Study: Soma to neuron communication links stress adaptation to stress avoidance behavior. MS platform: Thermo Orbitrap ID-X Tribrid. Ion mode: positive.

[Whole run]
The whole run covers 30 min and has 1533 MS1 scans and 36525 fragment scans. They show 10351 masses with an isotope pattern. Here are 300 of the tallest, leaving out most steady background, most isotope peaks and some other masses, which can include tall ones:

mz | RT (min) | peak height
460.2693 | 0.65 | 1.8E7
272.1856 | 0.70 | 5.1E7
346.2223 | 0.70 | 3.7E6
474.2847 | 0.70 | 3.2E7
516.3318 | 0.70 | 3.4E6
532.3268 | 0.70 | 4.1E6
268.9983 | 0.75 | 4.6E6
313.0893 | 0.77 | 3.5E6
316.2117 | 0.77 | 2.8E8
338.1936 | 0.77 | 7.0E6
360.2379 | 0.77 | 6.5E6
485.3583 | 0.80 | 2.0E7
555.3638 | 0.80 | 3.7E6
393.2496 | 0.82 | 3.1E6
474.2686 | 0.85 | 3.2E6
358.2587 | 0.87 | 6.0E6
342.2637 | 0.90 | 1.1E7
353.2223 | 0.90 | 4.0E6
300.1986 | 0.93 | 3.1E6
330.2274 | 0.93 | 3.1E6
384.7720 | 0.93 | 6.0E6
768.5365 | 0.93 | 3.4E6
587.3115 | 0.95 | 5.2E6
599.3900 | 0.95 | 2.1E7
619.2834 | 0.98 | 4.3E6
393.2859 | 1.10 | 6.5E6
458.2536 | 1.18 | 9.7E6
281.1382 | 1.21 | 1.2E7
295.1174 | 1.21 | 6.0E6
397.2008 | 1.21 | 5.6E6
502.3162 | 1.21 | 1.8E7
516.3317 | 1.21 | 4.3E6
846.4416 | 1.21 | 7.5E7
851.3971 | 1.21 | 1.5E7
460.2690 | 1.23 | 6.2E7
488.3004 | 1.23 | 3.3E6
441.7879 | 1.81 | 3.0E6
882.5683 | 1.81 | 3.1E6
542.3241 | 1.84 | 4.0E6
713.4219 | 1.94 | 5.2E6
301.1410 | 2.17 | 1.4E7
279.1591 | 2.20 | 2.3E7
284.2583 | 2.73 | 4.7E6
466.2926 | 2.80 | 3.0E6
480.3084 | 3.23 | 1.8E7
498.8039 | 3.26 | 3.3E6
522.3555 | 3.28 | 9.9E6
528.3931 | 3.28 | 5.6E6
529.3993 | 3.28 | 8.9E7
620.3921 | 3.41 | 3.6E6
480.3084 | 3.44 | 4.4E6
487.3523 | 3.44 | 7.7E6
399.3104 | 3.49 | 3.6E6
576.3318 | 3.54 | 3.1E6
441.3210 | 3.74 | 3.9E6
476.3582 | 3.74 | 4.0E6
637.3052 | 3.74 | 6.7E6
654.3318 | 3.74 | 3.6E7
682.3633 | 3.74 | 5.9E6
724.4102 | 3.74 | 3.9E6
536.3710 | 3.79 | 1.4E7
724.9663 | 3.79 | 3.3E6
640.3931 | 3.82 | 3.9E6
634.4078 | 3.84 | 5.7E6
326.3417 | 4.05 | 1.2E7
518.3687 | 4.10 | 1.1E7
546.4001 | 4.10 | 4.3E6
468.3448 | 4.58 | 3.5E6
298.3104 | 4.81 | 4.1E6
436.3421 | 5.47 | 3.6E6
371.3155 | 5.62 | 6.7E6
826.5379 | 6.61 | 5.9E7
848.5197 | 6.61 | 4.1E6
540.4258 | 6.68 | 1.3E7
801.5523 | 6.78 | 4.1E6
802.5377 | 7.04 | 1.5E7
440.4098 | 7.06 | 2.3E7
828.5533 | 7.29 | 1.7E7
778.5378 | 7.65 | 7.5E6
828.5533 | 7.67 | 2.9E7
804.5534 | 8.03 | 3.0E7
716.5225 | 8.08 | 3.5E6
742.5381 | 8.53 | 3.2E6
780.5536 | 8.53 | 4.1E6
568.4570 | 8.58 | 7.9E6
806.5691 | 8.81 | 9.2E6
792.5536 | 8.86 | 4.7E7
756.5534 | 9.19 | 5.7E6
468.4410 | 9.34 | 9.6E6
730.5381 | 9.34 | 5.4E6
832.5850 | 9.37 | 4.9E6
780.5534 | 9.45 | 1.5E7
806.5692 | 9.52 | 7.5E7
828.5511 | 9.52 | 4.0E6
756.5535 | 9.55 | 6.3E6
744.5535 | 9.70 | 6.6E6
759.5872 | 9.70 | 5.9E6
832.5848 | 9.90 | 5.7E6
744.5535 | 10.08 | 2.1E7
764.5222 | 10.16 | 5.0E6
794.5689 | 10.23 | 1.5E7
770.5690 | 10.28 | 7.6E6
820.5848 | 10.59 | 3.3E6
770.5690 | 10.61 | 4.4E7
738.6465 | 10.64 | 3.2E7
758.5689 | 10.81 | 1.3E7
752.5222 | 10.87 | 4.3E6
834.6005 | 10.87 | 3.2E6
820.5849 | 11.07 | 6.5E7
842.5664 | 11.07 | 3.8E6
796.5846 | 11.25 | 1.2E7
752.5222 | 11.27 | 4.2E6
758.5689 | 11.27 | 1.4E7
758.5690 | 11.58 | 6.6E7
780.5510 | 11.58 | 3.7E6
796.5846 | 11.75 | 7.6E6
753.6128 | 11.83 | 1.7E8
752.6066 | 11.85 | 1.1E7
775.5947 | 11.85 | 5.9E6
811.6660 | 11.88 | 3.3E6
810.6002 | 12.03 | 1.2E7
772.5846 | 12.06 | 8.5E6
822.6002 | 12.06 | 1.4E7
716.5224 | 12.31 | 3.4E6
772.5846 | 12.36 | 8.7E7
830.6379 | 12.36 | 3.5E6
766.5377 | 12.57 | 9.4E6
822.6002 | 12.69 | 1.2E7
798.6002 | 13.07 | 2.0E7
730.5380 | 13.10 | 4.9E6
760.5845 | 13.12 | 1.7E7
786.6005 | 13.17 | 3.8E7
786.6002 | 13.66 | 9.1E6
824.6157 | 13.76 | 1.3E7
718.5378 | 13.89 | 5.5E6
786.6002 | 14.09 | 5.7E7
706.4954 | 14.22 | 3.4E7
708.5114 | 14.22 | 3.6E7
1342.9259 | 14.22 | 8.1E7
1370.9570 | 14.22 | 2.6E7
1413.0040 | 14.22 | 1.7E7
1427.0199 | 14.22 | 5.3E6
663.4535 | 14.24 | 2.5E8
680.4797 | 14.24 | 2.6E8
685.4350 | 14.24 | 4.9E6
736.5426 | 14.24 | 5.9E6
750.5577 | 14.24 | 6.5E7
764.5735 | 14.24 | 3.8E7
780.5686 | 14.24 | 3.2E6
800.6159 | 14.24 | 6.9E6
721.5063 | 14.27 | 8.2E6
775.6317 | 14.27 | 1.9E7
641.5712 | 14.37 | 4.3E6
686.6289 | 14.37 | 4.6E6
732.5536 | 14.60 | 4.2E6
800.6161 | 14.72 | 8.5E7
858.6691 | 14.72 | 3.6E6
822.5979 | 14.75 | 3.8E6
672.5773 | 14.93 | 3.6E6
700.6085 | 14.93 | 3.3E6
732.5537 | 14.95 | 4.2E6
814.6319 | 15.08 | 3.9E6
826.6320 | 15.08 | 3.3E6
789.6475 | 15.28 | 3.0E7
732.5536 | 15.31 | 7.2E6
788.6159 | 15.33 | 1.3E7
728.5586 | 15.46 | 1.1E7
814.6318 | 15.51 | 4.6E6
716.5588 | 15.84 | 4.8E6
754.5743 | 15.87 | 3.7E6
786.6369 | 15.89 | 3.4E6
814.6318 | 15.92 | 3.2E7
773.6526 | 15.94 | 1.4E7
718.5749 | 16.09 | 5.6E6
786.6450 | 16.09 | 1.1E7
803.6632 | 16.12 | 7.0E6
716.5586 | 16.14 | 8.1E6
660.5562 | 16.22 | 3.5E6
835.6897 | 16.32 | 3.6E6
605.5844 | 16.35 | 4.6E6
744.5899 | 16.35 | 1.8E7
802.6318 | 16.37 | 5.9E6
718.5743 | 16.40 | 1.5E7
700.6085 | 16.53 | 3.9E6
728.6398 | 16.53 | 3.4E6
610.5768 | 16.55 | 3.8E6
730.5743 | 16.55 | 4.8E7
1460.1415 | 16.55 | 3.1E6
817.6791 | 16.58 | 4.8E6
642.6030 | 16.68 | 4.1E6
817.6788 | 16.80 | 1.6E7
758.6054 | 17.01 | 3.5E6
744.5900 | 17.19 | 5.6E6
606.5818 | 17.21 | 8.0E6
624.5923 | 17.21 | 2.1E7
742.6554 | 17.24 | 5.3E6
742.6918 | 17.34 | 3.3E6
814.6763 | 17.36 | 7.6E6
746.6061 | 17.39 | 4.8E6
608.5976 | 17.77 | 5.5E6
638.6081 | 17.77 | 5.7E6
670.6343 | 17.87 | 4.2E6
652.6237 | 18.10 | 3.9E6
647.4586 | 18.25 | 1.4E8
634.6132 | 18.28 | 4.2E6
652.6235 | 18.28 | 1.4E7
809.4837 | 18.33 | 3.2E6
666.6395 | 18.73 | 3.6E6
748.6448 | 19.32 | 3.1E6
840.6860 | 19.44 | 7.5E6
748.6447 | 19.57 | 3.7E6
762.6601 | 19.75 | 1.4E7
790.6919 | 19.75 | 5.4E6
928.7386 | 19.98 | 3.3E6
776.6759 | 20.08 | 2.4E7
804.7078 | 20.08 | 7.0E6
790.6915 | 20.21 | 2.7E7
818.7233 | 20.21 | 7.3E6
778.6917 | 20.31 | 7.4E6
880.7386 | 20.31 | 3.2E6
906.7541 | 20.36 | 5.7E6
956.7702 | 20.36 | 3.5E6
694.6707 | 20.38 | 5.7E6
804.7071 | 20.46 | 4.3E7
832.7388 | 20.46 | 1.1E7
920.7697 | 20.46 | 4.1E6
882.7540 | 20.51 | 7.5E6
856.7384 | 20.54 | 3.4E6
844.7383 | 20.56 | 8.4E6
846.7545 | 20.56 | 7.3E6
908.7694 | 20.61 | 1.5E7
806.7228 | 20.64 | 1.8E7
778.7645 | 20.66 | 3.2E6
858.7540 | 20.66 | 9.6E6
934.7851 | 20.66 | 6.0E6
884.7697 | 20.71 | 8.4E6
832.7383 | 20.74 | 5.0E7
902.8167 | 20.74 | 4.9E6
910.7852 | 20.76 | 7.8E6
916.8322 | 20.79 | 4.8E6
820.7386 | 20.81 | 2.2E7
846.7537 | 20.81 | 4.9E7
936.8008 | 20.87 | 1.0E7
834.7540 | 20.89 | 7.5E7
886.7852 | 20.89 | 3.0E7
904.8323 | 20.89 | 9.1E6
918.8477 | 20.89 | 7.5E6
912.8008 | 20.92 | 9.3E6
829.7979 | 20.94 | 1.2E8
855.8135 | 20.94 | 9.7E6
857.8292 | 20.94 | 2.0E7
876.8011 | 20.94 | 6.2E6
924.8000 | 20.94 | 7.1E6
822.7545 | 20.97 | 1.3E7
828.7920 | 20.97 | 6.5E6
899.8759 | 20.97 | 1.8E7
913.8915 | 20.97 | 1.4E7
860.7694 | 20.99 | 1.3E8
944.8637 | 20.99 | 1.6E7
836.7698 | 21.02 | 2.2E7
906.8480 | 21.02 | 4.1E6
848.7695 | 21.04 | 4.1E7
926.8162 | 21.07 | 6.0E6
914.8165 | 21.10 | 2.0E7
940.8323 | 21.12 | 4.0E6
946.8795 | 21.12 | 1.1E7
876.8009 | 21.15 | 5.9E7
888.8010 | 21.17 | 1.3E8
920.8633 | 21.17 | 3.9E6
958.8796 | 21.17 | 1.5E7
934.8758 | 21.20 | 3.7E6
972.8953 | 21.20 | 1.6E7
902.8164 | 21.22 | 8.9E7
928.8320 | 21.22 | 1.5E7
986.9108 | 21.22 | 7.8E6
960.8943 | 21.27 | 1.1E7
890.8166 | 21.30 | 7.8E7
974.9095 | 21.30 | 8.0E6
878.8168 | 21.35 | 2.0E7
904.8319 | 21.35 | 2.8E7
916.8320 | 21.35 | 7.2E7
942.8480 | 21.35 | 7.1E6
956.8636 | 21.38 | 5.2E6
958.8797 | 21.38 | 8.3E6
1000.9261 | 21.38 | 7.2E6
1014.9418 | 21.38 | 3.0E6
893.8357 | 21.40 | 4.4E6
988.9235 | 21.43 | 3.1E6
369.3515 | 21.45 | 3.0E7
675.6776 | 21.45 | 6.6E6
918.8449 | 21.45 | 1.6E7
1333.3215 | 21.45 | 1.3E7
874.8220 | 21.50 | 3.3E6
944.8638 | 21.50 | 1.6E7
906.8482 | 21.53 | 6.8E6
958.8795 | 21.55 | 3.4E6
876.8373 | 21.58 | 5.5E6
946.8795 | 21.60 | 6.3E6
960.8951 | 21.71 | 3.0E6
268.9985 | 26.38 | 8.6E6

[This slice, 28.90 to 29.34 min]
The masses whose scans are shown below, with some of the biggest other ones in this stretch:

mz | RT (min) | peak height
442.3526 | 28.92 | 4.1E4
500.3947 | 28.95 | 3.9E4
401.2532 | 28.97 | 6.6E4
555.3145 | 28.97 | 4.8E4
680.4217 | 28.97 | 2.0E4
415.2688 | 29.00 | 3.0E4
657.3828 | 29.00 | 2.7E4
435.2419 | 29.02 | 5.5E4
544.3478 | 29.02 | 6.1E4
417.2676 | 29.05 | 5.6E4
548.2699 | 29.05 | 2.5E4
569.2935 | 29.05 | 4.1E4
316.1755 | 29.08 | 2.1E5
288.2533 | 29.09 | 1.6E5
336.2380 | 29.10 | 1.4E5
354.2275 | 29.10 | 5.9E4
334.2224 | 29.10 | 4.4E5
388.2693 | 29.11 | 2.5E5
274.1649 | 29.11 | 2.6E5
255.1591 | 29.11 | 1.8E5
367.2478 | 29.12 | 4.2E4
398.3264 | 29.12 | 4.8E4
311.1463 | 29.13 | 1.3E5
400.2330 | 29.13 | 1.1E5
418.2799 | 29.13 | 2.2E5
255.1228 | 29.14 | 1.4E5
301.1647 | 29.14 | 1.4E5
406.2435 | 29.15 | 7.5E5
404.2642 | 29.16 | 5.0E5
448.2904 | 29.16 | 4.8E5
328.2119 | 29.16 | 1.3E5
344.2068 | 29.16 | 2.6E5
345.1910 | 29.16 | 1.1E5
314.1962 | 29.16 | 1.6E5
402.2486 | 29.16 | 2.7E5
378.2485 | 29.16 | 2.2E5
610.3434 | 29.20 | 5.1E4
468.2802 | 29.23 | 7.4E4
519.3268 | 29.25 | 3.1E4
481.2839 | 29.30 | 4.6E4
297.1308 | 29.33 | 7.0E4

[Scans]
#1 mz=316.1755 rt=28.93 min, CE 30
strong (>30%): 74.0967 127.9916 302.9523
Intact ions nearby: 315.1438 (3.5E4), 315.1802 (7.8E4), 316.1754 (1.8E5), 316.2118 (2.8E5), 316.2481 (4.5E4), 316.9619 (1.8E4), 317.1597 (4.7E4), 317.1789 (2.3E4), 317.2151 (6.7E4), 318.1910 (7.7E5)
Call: Tentative composition C15H26NO6+. This scan alone may not settle the call. The spectrum may be mixed.

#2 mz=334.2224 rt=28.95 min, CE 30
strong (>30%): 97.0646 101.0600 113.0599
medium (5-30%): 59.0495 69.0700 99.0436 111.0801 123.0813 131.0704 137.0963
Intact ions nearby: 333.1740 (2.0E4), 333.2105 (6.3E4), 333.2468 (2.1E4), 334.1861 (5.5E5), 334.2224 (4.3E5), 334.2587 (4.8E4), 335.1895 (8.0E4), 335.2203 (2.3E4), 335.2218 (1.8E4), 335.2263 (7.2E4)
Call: Composition C16H32NO6+; not identified further.
Peak assignments: 137.0963 C9H13O+; 131.0704 C6H11O3+; 113.0599 C6H9O2+; 111.0801 C7H11O+; 101.0600 C5H9O2+; 99.0436 C5H7O2+; 97.0646 C6H9O+; 69.0700 C5H9+; 59.0495 C3H7O+

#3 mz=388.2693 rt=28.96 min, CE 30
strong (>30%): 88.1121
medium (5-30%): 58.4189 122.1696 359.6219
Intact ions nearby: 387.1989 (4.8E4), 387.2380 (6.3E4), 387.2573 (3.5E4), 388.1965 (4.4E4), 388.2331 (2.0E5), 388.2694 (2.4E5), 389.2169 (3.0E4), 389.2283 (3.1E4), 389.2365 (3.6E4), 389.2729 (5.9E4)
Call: Tentative composition C20H38NO6+. This scan alone may not settle the call. The spectrum may be mixed.
Peak assignments: 88.1121 C5H14N+

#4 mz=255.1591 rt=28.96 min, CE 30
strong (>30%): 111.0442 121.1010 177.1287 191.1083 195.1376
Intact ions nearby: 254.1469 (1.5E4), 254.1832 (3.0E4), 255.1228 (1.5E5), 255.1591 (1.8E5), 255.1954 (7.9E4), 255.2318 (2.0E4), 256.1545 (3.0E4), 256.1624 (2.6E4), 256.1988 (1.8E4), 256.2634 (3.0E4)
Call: Composition C14H23O4+; not identified further.
Peak assignments: 195.1376 C12H19O2+ (C2H4O2 lost); 121.1010 C9H13+ (C5H10O4 lost); 111.0442 C6H7O2+ (C8H16O2 lost)

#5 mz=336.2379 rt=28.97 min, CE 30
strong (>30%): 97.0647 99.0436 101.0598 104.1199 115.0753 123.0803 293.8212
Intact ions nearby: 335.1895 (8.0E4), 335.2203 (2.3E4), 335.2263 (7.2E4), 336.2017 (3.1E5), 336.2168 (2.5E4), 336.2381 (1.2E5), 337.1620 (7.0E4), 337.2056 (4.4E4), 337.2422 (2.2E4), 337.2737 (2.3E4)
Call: Composition C16H34NO6+; not identified further.
Peak assignments: 123.0803 C8H11O+; 115.0753 C6H11O2+; 101.0598 C5H9O2+; 99.0436 C5H7O2+; 97.0647 C6H9O+

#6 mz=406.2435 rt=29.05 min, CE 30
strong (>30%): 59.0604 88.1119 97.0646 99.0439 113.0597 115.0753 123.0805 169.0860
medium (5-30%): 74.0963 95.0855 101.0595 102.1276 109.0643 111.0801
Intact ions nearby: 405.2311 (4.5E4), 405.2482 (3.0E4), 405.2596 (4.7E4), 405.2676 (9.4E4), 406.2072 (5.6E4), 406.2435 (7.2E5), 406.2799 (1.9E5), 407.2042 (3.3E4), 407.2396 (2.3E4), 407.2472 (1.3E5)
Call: Tentative composition C19H36NO8+.
Peak assignments: 169.0860 C9H13O3+; 123.0805 C8H11O+; 115.0753 C6H11O2+; 113.0597 C6H9O2+; 111.0801 C7H11O+; 109.0643 C7H9O+; 101.0595 C5H9O2+; 99.0439 C5H7O2+; 97.0646 C6H9O+; 95.0855 C7H11+

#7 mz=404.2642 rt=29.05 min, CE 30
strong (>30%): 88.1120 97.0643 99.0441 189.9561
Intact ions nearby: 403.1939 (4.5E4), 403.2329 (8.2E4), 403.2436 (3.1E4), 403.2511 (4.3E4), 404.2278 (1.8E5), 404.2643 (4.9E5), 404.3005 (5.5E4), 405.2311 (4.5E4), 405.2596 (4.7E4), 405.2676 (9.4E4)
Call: Composition C20H38NO7+; not identified further.
Peak assignments: 99.0441 C5H7O2+; 97.0643 C6H9O+; 88.1120 C5H14N+

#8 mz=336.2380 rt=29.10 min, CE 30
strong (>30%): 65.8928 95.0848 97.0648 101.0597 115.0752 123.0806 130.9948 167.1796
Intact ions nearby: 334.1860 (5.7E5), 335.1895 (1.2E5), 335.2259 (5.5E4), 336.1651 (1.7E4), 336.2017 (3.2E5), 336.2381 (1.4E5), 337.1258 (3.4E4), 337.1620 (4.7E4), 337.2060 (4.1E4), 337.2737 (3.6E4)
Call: Composition C16H34NO6+; not identified further.
Peak assignments: 167.1796 C12H23+ (C4H11NO6 lost); 123.0806 C8H11O+; 115.0752 C6H11O2+; 101.0597 C5H9O2+; 97.0648 C6H9O+; 95.0848 C7H11+

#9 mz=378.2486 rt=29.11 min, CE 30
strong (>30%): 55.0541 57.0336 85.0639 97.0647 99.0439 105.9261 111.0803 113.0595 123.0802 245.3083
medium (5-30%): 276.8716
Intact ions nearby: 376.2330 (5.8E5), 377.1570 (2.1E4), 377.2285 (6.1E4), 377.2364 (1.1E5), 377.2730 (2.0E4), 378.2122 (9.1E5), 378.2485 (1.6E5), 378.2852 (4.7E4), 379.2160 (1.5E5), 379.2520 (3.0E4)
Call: Composition C18H36NO7+; not identified further.
Peak assignments: 123.0802 C8H11O+; 113.0595 C6H9O2+; 111.0803 C7H11O+; 99.0439 C5H7O2+; 97.0647 C6H9O+; 85.0639 C5H9O+; 57.0336 C3H5O+; 55.0541 C4H7+

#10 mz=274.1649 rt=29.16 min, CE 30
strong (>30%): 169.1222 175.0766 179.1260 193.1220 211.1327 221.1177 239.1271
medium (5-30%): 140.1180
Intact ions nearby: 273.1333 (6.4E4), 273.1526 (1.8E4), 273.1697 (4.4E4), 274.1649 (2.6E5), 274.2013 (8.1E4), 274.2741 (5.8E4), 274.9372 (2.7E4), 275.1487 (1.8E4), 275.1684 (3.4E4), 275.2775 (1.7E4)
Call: Ion C13H24NO5+, likely [M+NH4]+ of C13H20O5; structure open.
Peak assignments: 239.1271 C13H19O4+ (H2O + NH3 lost); 221.1177 C13H17O3+ (2 H2O + NH3 lost); 211.1327 C12H19O3+ (CH5NO2 lost); 193.1220 C12H17O2+; 169.1222 C10H17O2+ (C3H7NO3 lost)

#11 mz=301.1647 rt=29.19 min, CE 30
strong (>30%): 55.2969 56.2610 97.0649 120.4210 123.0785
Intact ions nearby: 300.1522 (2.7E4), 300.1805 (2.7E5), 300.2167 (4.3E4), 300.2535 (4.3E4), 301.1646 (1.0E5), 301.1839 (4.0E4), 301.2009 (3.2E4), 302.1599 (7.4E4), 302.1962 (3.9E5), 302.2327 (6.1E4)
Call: Tentative composition C15H25O6+. Another ion of the same compound would help confirm this. Much of the strong signal is not assigned to this ion.

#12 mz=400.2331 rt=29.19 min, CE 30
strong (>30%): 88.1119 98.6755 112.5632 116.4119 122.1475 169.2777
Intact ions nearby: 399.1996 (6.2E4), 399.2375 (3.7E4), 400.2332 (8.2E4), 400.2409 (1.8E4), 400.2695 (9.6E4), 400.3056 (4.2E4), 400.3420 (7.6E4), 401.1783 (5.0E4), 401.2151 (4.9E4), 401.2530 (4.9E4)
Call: Tentative composition C20H34NO7+. This scan alone may not settle the call. Much of the strong signal is not assigned to this ion. The spectrum may be mixed.

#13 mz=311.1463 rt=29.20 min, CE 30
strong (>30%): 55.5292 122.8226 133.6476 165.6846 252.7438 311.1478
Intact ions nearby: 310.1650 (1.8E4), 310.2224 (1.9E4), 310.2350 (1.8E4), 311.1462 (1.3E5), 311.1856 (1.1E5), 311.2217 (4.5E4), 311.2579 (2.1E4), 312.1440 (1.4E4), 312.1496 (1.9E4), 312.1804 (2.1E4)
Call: Tentative composition C14H24NaO6+. Another ion of the same compound would help confirm this. Much of the strong signal is not assigned to this ion. The spectrum may be mixed.

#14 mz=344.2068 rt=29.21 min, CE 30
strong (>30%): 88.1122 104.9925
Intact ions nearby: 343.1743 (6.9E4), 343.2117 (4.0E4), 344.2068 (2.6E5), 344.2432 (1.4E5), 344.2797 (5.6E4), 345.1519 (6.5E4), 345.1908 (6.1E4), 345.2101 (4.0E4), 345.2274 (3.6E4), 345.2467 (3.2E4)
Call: Tentative composition C17H30NO6+. This scan alone may not settle the call. The spectrum may be mixed.
Peak assignments: 88.1122 C5H14N+

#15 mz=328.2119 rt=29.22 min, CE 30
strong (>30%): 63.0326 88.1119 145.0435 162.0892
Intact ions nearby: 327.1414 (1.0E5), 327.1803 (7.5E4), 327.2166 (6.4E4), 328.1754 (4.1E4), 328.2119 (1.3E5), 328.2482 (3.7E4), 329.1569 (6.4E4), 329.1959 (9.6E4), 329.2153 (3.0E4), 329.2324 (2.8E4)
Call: Tentative composition C17H30NO5+. This scan alone may not settle the call. The spectrum may be mixed.
Peak assignments: 88.1119 C5H14N+

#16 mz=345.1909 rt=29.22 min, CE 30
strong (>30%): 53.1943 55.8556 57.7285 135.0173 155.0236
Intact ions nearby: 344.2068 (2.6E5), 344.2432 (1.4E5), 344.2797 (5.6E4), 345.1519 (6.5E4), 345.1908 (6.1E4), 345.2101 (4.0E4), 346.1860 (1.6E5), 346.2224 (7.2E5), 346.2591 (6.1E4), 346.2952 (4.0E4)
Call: Tentative composition C17H29O7+. Another ion of the same compound would help confirm this. Much of the strong signal is not assigned to this ion. The spectrum may be mixed.

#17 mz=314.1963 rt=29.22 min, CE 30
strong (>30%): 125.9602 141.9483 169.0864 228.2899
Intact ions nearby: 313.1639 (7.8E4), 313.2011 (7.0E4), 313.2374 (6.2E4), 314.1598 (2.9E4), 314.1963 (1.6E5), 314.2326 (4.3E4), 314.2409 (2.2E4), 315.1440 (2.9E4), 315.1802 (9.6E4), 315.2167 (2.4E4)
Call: Tentative composition C16H28NO5+. Another ion of the same compound would help confirm this. Much of the strong signal is not assigned to this ion.

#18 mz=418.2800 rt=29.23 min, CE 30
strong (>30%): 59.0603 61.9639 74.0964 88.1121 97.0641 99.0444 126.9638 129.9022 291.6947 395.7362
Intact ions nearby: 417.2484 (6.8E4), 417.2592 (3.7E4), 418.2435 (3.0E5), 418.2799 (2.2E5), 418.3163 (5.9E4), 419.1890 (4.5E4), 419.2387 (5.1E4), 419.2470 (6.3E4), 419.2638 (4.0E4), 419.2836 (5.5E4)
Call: Composition C21H40NO7+; not identified further. This scan alone may not settle the call. The spectrum may be mixed.
Peak assignments: 99.0444 C5H7O2+; 97.0641 C6H9O+; 88.1121 C5H14N+; 74.0964 C4H12N+

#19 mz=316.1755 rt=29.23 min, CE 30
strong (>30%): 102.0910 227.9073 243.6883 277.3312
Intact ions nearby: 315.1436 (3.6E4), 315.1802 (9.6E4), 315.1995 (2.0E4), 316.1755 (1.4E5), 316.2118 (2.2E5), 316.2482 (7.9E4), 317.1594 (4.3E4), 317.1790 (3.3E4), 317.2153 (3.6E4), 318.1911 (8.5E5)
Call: Tentative composition C15H26NO6+. This scan alone may not settle the call. Much of the strong signal is not assigned to this ion. The spectrum may be mixed.

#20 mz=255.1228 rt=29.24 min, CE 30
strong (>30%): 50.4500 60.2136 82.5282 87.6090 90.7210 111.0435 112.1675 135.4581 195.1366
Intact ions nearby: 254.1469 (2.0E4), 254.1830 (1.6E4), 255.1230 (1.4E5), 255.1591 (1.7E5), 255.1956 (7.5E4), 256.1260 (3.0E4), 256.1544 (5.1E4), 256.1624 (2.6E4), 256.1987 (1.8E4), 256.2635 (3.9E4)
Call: Tentative composition C13H19O5+. This scan alone may not settle the call. Much of the strong signal is not assigned to this ion. The spectrum may be mixed.

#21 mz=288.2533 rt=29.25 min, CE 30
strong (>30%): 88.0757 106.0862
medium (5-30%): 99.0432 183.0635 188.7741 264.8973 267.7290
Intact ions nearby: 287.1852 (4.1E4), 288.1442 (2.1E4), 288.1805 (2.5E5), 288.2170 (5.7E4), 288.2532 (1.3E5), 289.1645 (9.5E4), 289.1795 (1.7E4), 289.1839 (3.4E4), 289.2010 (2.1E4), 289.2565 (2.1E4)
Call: [M+H]+ of C16H33NO3; a weak lead is Lauryl diethanolamide, CCCCCCCCCCCC(=O)N(CCO)CCO or something close to it. The spectrum may be mixed.
Peak assignments: 106.0862 C4H12NO2+ (C12H22O lost); 99.0432 C5H7O2+; 88.0757 C4H10NO+
Ranked candidates for C16H33NO3 [M+H]+: 0.49 Lauryl diethanolamide, CCCCCCCCCCCC(=O)N(CCO)CCO; 0.51 something else

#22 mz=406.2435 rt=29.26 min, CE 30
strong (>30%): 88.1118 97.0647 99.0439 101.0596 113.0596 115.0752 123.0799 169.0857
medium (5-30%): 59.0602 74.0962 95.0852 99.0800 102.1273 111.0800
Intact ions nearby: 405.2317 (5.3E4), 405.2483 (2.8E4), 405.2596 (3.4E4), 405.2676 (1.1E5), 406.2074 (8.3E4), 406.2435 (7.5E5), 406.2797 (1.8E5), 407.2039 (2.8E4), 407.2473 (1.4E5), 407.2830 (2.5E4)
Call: Composition C19H36NO8+; not identified further.
Peak assignments: 169.0857 C9H13O3+; 123.0799 C8H11O+; 115.0752 C6H11O2+; 113.0596 C6H9O2+; 111.0800 C7H11O+; 101.0596 C5H9O2+; 99.0800 C6H11O+; 99.0439 C5H7O2+; 97.0647 C6H9O+; 95.0852 C7H11+

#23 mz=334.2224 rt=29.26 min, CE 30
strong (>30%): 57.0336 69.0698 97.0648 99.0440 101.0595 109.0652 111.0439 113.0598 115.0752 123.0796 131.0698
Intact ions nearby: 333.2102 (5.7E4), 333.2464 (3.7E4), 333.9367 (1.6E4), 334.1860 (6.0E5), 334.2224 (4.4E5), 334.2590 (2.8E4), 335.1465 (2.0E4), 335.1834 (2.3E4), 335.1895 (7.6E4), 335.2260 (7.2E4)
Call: Tentative composition C16H32NO6+. The spectrum may be mixed.
Peak assignments: 131.0698 C6H11O3+; 123.0796 C8H11O+; 115.0752 C6H11O2+; 113.0598 C6H9O2+; 111.0439 C6H7O2+; 109.0652 C7H9O+; 101.0595 C5H9O2+; 99.0440 C5H7O2+; 97.0648 C6H9O+; 69.0698 C5H9+; 57.0336 C3H5O+

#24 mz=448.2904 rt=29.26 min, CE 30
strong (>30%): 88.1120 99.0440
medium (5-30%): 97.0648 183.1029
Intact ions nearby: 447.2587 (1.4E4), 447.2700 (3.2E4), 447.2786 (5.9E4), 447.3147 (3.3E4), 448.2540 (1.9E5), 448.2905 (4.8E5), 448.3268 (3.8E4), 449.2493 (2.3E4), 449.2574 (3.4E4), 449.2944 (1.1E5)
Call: Composition C22H42NO8+; not identified further. This scan alone may not settle the call.
Peak assignments: 99.0440 C5H7O2+; 97.0648 C6H9O+

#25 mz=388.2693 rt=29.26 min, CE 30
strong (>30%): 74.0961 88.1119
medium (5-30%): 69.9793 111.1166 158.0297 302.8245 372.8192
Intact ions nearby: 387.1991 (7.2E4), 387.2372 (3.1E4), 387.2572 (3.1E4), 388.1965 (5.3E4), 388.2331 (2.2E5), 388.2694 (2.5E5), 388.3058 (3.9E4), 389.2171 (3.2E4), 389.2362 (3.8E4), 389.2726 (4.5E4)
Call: Tentative composition C20H38NO6+. The spectrum may be mixed.
Peak assignments: 111.1166 C8H15+; 88.1119 C5H14N+; 74.0961 C4H12N+

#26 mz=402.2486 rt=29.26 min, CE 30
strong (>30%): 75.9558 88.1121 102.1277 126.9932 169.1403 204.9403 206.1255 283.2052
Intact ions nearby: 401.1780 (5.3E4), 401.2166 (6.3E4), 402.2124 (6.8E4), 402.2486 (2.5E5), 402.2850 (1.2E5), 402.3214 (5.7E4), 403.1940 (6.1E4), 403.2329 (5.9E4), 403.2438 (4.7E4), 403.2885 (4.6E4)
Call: Tentative composition C20H36NO7+. This scan alone may not settle the call. Much of the strong signal is not assigned to this ion. The spectrum may be mixed.

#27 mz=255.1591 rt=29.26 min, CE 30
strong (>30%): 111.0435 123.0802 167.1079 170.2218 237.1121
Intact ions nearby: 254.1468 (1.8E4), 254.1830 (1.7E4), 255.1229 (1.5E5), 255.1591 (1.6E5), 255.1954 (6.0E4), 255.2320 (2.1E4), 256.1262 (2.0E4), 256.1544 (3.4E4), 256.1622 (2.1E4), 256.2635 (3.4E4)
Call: Composition C14H23O4+; not identified further. This scan alone may not settle the call. The spectrum may be mixed.

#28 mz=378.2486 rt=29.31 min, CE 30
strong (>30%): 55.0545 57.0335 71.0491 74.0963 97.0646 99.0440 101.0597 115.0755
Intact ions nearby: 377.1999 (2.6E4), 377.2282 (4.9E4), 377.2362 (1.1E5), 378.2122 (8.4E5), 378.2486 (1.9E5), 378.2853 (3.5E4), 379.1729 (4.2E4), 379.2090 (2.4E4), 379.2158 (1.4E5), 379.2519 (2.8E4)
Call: Composition C18H36NO7+; not identified further.
Peak assignments: 115.0755 C6H11O2+; 101.0597 C5H9O2+; 99.0440 C5H7O2+; 97.0646 C6H9O+; 74.0963 C4H12N+; 71.0491 C4H7O+; 57.0335 C3H5O+; 55.0545 C4H7+

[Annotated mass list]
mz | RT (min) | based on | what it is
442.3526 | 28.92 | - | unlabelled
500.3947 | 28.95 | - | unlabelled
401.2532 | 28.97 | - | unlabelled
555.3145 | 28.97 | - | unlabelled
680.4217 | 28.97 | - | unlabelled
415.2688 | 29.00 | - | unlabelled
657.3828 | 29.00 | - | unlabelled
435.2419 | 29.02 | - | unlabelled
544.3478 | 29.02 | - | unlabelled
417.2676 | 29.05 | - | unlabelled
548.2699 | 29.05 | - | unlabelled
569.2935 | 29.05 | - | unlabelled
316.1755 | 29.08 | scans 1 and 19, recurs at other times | tentatively C15H26NO6+ (the spectrum may be mixed) (perhaps background, or a peak's tail)
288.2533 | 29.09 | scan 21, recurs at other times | tentatively Lauryl diethanolamide or an isomer, C16H33NO3 [M+H]+ (the spectrum may be mixed), usually a lab contaminant (perhaps background, or a peak's tail)
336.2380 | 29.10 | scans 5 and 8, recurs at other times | C16H34NO6+ (perhaps background, or a peak's tail)
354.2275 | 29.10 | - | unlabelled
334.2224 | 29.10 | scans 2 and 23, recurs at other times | C16H32NO6+ (perhaps background, or a peak's tail)
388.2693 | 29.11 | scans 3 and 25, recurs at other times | tentatively C20H38NO6+ (the spectrum may be mixed) (perhaps background, or a peak's tail)
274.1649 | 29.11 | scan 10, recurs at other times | probably C13H20O5 [M+NH4]+ (perhaps background, or a peak's tail)
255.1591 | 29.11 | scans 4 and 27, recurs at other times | C14H23O4+ (perhaps background, or a peak's tail)
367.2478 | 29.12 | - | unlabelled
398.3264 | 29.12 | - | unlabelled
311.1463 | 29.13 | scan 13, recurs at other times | tentatively C14H24NaO6+ (the spectrum may be mixed) (perhaps background, or a peak's tail)
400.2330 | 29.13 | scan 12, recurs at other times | tentatively C20H34NO7+ (the spectrum may be mixed) (perhaps background, or a peak's tail)
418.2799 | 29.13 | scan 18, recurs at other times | probably C21H40NO7+ (the spectrum may be mixed) (perhaps background, or a peak's tail)
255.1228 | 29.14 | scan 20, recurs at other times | tentatively C13H19O5+ (the spectrum may be mixed) (perhaps background, or a peak's tail)
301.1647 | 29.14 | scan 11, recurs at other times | tentatively C15H25O6+ (the spectrum may be mixed) (perhaps background, or a peak's tail)
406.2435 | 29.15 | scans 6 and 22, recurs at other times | tentatively C19H36NO8+ (perhaps background, or a peak's tail)
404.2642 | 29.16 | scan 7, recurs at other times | C20H38NO7+ (perhaps background, or a peak's tail)
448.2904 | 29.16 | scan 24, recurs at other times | probably C22H42NO8+ (perhaps background, or a peak's tail)
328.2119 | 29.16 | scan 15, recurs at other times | tentatively C17H30NO5+ (the spectrum may be mixed) (perhaps background, or a peak's tail)
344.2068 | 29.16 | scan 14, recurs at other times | tentatively C17H30NO6+ (the spectrum may be mixed) (perhaps background, or a peak's tail)
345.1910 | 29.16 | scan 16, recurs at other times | tentatively C17H29O7+ (the spectrum may be mixed) (perhaps background, or a peak's tail)
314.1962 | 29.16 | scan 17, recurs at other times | tentatively C16H28NO5+ (the spectrum may be mixed) (perhaps background, or a peak's tail)
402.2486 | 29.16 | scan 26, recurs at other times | tentatively C20H36NO7+ (the spectrum may be mixed) (perhaps background, or a peak's tail)
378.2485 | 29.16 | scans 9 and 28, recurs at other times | C18H36NO7+ (perhaps background, or a peak's tail)
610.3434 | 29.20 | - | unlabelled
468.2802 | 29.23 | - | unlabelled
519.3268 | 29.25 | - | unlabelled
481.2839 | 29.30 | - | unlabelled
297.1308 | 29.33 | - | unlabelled